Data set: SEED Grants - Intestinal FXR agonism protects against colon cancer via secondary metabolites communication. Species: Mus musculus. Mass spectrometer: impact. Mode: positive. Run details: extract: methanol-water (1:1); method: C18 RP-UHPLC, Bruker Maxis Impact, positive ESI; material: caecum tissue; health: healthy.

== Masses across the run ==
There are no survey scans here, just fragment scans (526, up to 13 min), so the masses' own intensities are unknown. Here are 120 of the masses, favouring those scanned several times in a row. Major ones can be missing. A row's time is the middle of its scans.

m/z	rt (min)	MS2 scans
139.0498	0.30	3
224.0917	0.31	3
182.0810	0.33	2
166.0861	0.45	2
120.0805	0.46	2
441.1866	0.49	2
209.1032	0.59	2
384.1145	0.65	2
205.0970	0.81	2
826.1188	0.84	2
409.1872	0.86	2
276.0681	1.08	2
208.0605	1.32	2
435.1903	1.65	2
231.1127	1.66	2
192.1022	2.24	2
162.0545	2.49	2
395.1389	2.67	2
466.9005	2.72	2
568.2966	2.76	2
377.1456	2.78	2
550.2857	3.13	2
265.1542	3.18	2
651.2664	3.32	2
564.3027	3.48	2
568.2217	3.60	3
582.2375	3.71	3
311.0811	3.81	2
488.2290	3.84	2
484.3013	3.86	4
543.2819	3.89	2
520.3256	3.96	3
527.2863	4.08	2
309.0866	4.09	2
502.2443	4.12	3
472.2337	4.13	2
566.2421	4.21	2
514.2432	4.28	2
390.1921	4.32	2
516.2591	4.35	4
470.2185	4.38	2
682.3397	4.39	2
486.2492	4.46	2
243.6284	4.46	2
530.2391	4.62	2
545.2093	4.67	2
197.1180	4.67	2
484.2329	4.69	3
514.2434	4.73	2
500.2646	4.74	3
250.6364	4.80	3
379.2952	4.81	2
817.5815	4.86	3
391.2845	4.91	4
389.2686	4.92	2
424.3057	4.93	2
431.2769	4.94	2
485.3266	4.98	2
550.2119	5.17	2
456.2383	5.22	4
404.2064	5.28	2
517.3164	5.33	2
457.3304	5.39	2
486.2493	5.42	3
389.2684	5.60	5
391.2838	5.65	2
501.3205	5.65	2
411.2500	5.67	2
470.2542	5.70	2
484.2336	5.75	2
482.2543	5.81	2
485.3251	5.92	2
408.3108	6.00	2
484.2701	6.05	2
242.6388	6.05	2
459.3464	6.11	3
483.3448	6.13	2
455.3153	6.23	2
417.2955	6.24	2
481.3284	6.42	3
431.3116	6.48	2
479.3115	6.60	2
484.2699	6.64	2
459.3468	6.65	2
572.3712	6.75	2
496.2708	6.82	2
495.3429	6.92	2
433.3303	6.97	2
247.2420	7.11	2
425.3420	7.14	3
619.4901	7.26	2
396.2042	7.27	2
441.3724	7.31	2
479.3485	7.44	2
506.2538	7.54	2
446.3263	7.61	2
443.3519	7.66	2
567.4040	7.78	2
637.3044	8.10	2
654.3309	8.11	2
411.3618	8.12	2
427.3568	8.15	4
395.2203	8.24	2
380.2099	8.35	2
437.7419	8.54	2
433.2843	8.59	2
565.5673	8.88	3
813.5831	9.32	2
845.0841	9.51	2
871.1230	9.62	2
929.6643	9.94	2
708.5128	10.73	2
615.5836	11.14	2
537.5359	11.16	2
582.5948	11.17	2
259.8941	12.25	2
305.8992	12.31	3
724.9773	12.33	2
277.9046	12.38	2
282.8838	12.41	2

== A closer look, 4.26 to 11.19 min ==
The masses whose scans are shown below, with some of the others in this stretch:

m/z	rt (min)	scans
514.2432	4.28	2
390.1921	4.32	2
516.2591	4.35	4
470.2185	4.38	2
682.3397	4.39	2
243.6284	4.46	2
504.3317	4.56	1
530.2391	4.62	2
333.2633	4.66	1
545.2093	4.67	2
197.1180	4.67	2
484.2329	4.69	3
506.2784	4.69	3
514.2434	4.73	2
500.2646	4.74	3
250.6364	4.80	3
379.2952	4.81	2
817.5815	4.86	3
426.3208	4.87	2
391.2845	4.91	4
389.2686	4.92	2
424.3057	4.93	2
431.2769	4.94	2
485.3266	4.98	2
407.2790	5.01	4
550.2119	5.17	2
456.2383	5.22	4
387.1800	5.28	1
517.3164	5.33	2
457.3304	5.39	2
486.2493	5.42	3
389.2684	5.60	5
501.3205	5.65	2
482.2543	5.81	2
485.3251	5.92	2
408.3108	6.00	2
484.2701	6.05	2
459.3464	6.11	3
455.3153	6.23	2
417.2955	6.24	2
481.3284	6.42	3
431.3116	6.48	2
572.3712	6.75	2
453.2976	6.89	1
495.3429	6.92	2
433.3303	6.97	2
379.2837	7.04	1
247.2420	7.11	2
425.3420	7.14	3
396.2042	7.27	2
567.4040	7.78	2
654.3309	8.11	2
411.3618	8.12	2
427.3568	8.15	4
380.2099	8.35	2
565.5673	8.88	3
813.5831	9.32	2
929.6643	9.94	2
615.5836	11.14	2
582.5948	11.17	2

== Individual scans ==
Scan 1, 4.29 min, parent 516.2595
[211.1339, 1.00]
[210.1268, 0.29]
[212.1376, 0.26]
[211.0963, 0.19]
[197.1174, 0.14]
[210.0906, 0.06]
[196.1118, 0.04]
Best ion formula, uncertain: C28H38NO8+. This scan alone may not settle the call.

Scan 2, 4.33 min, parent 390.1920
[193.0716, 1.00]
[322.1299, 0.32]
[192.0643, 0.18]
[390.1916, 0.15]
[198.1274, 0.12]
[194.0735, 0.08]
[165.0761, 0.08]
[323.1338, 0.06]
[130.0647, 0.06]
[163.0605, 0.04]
Level 2: Roquefortine C | C22H23N5O2 | [M+H]+ | C=CC(C)(C)C12CC3C(O)=NC(=Cc4cnc[nH]4)C(=O)N3C1Nc1ccccc12 Alternative with the same formula: C=CC(C)(C)C12Cc3c(O)nc(Cc4c[nH]cn4)c(=O)n3C1Nc1ccccc12. Class: Organoheterocyclic compounds / Indoles and derivatives.
Annotated peaks:
  130.0647 C9H8N+
  163.0605 C7H7N4O+
  165.0761 C7H9N4O+
  192.0643 C8H8N4O2+•
  193.0716 C8H9N4O2+
  198.1274 C14H16N+
  322.1299 C17H16N5O2+ loss of C5H8
  390.1916 precursor

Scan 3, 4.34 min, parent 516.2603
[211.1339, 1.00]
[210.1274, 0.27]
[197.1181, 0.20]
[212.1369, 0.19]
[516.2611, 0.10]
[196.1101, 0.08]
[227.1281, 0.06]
Best ion formula, uncertain: C28H38NO8+. This scan alone may not settle the call.

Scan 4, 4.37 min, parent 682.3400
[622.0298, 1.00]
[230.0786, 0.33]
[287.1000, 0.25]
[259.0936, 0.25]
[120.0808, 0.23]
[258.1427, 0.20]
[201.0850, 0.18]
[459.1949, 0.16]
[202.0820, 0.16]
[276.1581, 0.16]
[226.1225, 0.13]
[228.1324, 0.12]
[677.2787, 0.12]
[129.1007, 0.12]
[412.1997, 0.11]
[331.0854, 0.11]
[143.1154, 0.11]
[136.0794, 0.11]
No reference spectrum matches. Formula: undetermined. Low-mass fragments fit 120.0808 C8H10N+.

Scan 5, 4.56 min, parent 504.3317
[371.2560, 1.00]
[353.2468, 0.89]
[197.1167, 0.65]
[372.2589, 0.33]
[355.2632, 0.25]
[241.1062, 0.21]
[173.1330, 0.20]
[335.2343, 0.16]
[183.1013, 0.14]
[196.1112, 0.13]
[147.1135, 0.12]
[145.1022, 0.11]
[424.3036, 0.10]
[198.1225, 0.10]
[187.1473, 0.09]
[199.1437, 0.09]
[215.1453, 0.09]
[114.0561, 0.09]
Ion formula C29H46NO6+; adduct and structure open. (p = 0.91). Class: Steroids and steroid derivatives.
Annotated peaks:
  173.1330 C13H17+
  183.1013 C10H15O3+
  187.1473 C14H19+
  196.1112 C14H14N+
  197.1167 C11H17O3+
  241.1062 C12H17O5+
  353.2468 C24H33O2+
  355.2632 C24H35O2+
  371.2560 C24H35O3+
  424.3036 C24H42NO5+ loss of C5H4O

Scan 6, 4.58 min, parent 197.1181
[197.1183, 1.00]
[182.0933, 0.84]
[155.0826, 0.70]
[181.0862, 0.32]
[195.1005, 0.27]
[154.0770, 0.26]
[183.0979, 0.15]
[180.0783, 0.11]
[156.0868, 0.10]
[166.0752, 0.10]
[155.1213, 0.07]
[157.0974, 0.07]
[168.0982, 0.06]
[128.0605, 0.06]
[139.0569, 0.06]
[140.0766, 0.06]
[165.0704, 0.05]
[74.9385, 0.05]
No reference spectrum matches. Formula: undetermined. Neutral losses: CH5N to 166.0752.

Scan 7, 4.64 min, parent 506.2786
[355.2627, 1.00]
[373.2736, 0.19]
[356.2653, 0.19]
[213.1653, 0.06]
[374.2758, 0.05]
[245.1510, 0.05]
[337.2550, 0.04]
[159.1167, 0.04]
Ion formula C24H44NO8S+; adduct and structure open. This scan alone may not settle the call.

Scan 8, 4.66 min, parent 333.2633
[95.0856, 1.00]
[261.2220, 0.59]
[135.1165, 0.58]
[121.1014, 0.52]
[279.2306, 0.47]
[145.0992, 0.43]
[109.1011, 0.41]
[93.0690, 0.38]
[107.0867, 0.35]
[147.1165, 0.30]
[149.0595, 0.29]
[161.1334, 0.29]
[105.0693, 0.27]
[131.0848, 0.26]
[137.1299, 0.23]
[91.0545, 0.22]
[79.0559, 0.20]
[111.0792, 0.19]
Ion C18H37O5+, likely [M+H]+ of C18H36O5; structure open. (p = 0.90). Class: Fatty Acyls.
Annotated peaks:
  91.0545 C7H7+
  93.0690 C7H9+
  95.0856 C7H11+
  105.0693 C8H9+
  109.1011 C8H13+
  121.1014 C9H13+
  131.0848 C10H11+
  135.1165 C10H15+
  147.1165 C11H15+
  261.2220 C18H29O+
  279.2306 C18H31O2+ loss of 3 H2O

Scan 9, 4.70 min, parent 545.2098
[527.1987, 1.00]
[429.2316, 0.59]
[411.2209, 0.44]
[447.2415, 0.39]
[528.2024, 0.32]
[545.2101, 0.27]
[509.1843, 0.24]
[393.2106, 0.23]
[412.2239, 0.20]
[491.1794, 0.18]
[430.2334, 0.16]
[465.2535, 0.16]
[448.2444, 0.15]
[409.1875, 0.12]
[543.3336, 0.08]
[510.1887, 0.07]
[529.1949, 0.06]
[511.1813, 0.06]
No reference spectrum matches. Formula: undetermined. Neutral losses: H2O to 527.1987, SO3 to 465.2535.

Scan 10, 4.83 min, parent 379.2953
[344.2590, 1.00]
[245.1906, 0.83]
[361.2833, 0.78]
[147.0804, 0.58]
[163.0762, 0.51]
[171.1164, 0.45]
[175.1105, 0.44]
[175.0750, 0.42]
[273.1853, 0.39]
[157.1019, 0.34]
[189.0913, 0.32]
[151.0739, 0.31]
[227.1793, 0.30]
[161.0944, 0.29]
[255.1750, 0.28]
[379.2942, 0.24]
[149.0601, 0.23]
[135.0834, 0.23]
Best ion formula, uncertain: C22H39N2O3+. (p = 0.54).
Annotated peaks:
  147.0804 C10H11O+
  149.0601 C9H9O2+
  157.1019 C12H13+
  171.1164 C13H15+
  175.0750 C11H11O2+
  175.1105 C12H15O+
  189.0913 C12H13O2+
  245.1906 C17H25O+
  344.2590 C22H34NO2+ loss of H2O + NH3
  361.2833 C22H37N2O2+ loss of H2O
  379.2942 precursor

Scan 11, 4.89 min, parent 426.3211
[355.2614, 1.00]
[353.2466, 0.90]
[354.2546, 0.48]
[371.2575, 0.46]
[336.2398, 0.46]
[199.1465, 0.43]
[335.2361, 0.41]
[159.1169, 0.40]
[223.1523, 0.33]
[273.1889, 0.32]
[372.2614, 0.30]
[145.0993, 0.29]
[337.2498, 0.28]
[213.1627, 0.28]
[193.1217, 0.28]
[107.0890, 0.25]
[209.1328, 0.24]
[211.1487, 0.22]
Likely cholic acid, CC(CCC(=O)O)C1CCC2C3C(O)CC4CC(O)CCC4(C)C3CC(O)C12C or a close isomer (C24H40O5, [M+NH4]+).

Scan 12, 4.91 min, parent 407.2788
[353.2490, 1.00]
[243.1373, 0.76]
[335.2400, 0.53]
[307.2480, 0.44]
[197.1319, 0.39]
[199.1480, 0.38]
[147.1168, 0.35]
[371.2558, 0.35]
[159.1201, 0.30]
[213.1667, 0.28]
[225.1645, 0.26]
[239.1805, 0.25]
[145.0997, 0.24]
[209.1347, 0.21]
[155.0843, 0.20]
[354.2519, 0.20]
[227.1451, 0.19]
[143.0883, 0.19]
Ion formula C24H39O5+; adduct and structure open. This scan alone may not settle the call.

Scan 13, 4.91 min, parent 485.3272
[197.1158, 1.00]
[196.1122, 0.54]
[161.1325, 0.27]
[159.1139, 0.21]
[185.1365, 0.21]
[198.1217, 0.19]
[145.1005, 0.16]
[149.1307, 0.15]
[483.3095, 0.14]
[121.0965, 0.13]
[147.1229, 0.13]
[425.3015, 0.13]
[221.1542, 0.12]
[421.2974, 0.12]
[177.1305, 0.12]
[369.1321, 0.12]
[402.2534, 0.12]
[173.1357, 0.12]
Ion formula C30H45O5+; adduct and structure open. This scan alone may not settle the call.

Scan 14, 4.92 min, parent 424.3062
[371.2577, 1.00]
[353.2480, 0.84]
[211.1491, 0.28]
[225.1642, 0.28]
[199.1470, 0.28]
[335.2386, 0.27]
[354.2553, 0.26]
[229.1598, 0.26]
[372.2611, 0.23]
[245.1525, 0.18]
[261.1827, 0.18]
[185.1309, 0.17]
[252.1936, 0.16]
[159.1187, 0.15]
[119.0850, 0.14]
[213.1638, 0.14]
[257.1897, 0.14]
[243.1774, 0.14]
Ion C24H42NO5+, likely [M+NH4]+ of C24H38O5; structure open. (p = 0.93). Class: Steroids and steroid derivatives.
Annotated peaks:
  119.0850 C9H11+
  199.1470 C15H19+
  213.1638 C16H21+
  225.1642 C17H21+
  353.2480 C24H33O2+
  354.2553 C24H34O2+•
  371.2577 C24H35O3+ loss of 2 H2O + NH3
Chance of each structure for C24H38O5 [M+NH4]+:
  3-alpha-7-beta-12-keto, CC(CCC(=O)O)C1CCC2C3C(O)CC4CC(O)CCC4(C)C3CC(=O)C12C (28%)
  7-Ketodeoxycholic acid, CC(CCC(=O)O)C1CCC2C3C(=O)CC4CC(O)CCC4(C)C3CC(O)C12C (10%)
  3-Dehydrocholic acid, CC(CCC(=O)O)C1CCC2C3C(O)CC4CC(=O)CCC4(C)C3CC(O)C12C (6%)
  something else (56%)

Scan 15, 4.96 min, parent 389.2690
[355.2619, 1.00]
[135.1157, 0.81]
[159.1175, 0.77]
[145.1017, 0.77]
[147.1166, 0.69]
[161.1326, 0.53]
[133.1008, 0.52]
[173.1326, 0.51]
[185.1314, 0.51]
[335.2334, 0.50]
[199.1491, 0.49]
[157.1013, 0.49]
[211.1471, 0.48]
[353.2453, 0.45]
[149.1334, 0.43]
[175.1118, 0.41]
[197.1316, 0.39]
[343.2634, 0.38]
Ion formula C24H37O4+; adduct and structure open. (p = 1.00). Class: Steroids and steroid derivatives.
Annotated peaks:
  133.1008 C10H13+
  135.1157 C10H15+
  145.1017 C11H13+
  147.1166 C11H15+
  157.1013 C12H13+
  159.1175 C12H15+
  161.1326 C12H17+
  173.1326 C13H17+
  175.1118 C12H15O+
  185.1314 C14H17+
  197.1316 C15H17+
  211.1471 C16H19+
  343.2634 C23H35O2+ loss of CH2O2

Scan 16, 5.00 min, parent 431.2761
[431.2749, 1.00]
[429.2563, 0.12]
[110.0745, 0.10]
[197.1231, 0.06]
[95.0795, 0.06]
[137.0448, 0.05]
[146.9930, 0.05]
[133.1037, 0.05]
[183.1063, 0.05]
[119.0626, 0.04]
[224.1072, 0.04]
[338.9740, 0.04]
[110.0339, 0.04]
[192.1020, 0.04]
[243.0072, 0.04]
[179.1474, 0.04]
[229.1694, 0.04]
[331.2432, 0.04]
Elutes with scan 11, and together they fit one molecule, C24H40O5, as [M+NH4]+ there and [M+Na]+ here. The ion is then C24H40NaO5+.

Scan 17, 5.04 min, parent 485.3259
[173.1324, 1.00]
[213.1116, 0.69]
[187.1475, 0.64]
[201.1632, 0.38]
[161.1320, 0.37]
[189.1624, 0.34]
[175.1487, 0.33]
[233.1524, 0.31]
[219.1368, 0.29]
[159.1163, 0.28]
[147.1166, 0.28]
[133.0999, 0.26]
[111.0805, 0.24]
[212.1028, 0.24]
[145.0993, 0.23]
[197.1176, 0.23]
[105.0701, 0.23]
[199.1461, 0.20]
Ion C30H45O5+, likely [M+H]+ of C30H44O5; structure open. (p = 0.78).
Annotated peaks:
  105.0701 C8H9+
  111.0805 C7H11O+
  147.1166 C11H15+
  159.1163 C12H15+
  161.1320 C12H17+
  173.1324 C13H17+
  175.1487 C13H19+
  187.1475 C14H19+
  197.1176 C11H17O3+
  201.1632 C15H21+
  213.1116 C11H17O4+
  219.1368 C14H19O2+
  233.1524 C15H21O2+

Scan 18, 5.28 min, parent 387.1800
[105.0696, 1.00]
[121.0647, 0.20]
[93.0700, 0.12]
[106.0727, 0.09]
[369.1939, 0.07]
Ion C22H27O6+, likely [M+H]+ of C22H26O6; structure open. (p = 0.91).
Annotated peaks:
  93.0700 C7H9+
  105.0696 C8H9+
  121.0647 C8H9O+
Chance of each structure for C22H26O6 [M+H]+:
  Cc1ccc(C2OC3COC(c4ccc(C)cc4)OC3C(C(O)CO)O2)cc1 (51%)
  Cc1ccc(C2OCC(C3OC(c4ccc(C)cc4)OC3C(O)CO)O2)cc1 (5%)
  Cc1ccc(C2OCC(C(O)C(O)C3COC(c4ccc(C)cc4)O3)O2)cc1 (4%)
  something else (40%)

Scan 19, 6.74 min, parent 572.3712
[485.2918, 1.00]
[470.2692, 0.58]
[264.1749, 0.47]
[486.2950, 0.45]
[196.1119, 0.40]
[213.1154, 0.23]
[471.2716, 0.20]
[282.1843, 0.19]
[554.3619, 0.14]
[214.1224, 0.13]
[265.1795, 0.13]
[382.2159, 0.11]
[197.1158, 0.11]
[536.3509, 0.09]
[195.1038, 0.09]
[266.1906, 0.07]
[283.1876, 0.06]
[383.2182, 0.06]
Ion formula C30H55NO7P+; adduct and structure open. This scan alone may not settle the call.

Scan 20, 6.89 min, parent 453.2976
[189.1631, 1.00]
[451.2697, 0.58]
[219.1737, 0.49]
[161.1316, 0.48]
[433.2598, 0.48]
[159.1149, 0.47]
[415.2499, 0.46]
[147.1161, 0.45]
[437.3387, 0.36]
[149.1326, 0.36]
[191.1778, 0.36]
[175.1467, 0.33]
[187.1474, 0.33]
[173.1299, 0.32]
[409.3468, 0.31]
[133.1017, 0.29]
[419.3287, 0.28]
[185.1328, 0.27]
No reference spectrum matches. Formula: undetermined. Low-mass fragments fit 161.1316 C12H17+, 149.1326 C11H17+, 147.1161 C11H15+.

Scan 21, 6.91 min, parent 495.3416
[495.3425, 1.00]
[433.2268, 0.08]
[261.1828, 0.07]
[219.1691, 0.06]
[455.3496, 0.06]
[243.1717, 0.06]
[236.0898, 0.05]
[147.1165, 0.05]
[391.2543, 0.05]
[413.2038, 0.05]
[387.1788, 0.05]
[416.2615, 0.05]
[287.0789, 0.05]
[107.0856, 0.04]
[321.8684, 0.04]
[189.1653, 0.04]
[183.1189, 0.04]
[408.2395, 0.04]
Best ion formula, uncertain: C30H48NaO4+. This scan alone may not settle the call.

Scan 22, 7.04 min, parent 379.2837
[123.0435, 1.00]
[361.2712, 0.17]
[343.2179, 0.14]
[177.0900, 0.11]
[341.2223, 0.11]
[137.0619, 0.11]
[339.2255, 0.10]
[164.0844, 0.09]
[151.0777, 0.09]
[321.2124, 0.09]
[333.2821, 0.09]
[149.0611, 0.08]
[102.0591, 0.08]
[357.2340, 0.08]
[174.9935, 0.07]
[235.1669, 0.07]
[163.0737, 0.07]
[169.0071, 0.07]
Ion formula C23H39O4+; adduct and structure open. (p = 0.97).
Annotated peaks:
  123.0435 C7H7O2+
  177.0900 C11H13O2+

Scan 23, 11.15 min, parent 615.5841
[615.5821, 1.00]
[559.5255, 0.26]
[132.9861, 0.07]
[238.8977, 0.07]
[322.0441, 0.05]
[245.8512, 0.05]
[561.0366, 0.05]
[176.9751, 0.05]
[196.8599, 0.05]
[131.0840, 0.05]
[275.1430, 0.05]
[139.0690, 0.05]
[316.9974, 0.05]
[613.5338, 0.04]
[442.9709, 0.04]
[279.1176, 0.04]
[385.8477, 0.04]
Likely inorganic or metal-containing ion. (p = 0.65)

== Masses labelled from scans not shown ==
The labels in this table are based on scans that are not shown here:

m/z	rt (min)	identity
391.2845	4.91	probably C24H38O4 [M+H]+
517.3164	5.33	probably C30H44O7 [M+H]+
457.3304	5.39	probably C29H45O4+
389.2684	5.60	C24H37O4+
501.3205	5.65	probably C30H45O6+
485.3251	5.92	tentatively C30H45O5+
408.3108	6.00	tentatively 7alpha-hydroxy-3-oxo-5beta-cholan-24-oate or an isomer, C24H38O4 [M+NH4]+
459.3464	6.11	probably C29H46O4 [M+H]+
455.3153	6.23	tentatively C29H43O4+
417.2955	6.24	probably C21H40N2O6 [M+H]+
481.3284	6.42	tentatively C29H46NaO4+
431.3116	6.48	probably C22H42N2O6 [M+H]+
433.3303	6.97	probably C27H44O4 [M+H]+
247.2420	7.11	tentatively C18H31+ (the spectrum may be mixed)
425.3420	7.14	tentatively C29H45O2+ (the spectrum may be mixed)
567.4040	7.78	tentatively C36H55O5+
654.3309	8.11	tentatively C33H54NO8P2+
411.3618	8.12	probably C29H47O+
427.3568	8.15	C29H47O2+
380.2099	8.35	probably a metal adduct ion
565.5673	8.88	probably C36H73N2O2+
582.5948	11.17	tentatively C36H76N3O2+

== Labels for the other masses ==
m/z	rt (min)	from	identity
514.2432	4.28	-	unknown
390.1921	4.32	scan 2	putatively Roquefortine C or an isomer, C22H23N5O2 [M+H]+
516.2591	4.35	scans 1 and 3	tentatively C28H38NO8+
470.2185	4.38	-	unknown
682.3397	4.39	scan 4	unknown
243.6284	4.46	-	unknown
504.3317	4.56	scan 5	C29H46NO6+
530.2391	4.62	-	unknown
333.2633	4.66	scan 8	probably C18H36O5 [M+H]+
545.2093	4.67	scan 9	unknown
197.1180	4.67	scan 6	unknown
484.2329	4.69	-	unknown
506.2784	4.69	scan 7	probably C24H44NO8S+
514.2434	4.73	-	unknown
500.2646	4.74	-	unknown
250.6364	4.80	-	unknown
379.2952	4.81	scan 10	tentatively C22H39N2O3+
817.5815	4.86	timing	probably [2M+H]+ of the molecule that gives 426.3208 (likely cholic acid or an isomer)
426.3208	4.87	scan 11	likely cholic acid or an isomer, C24H40O5 [M+NH4]+
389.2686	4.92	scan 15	C24H37O4+
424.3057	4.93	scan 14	probably C24H38O5 [M+NH4]+
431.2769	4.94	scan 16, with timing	probably [M+Na]+ of the molecule that gives 426.3208 (likely cholic acid or an isomer)
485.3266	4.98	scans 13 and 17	probably C30H44O5 [M+H]+
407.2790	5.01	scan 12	probably C24H39O5+
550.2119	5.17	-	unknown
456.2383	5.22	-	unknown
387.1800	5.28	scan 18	probably C22H26O6 [M+H]+
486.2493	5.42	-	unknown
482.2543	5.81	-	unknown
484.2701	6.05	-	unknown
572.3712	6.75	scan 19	probably C30H55NO7P+
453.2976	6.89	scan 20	unknown
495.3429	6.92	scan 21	tentatively C30H48NaO4+
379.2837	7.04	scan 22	C23H39O4+
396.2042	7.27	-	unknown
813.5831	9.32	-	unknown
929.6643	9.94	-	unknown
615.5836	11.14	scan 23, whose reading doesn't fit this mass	unknown

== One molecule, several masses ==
- At 4.87 min, 3 masses probably come from one molecule, likely cholic acid or an isomer (C24H40O5): 426.3208 [M+NH4]+, 431.2769 [M+Na]+ and 817.5815 [2M+H]+.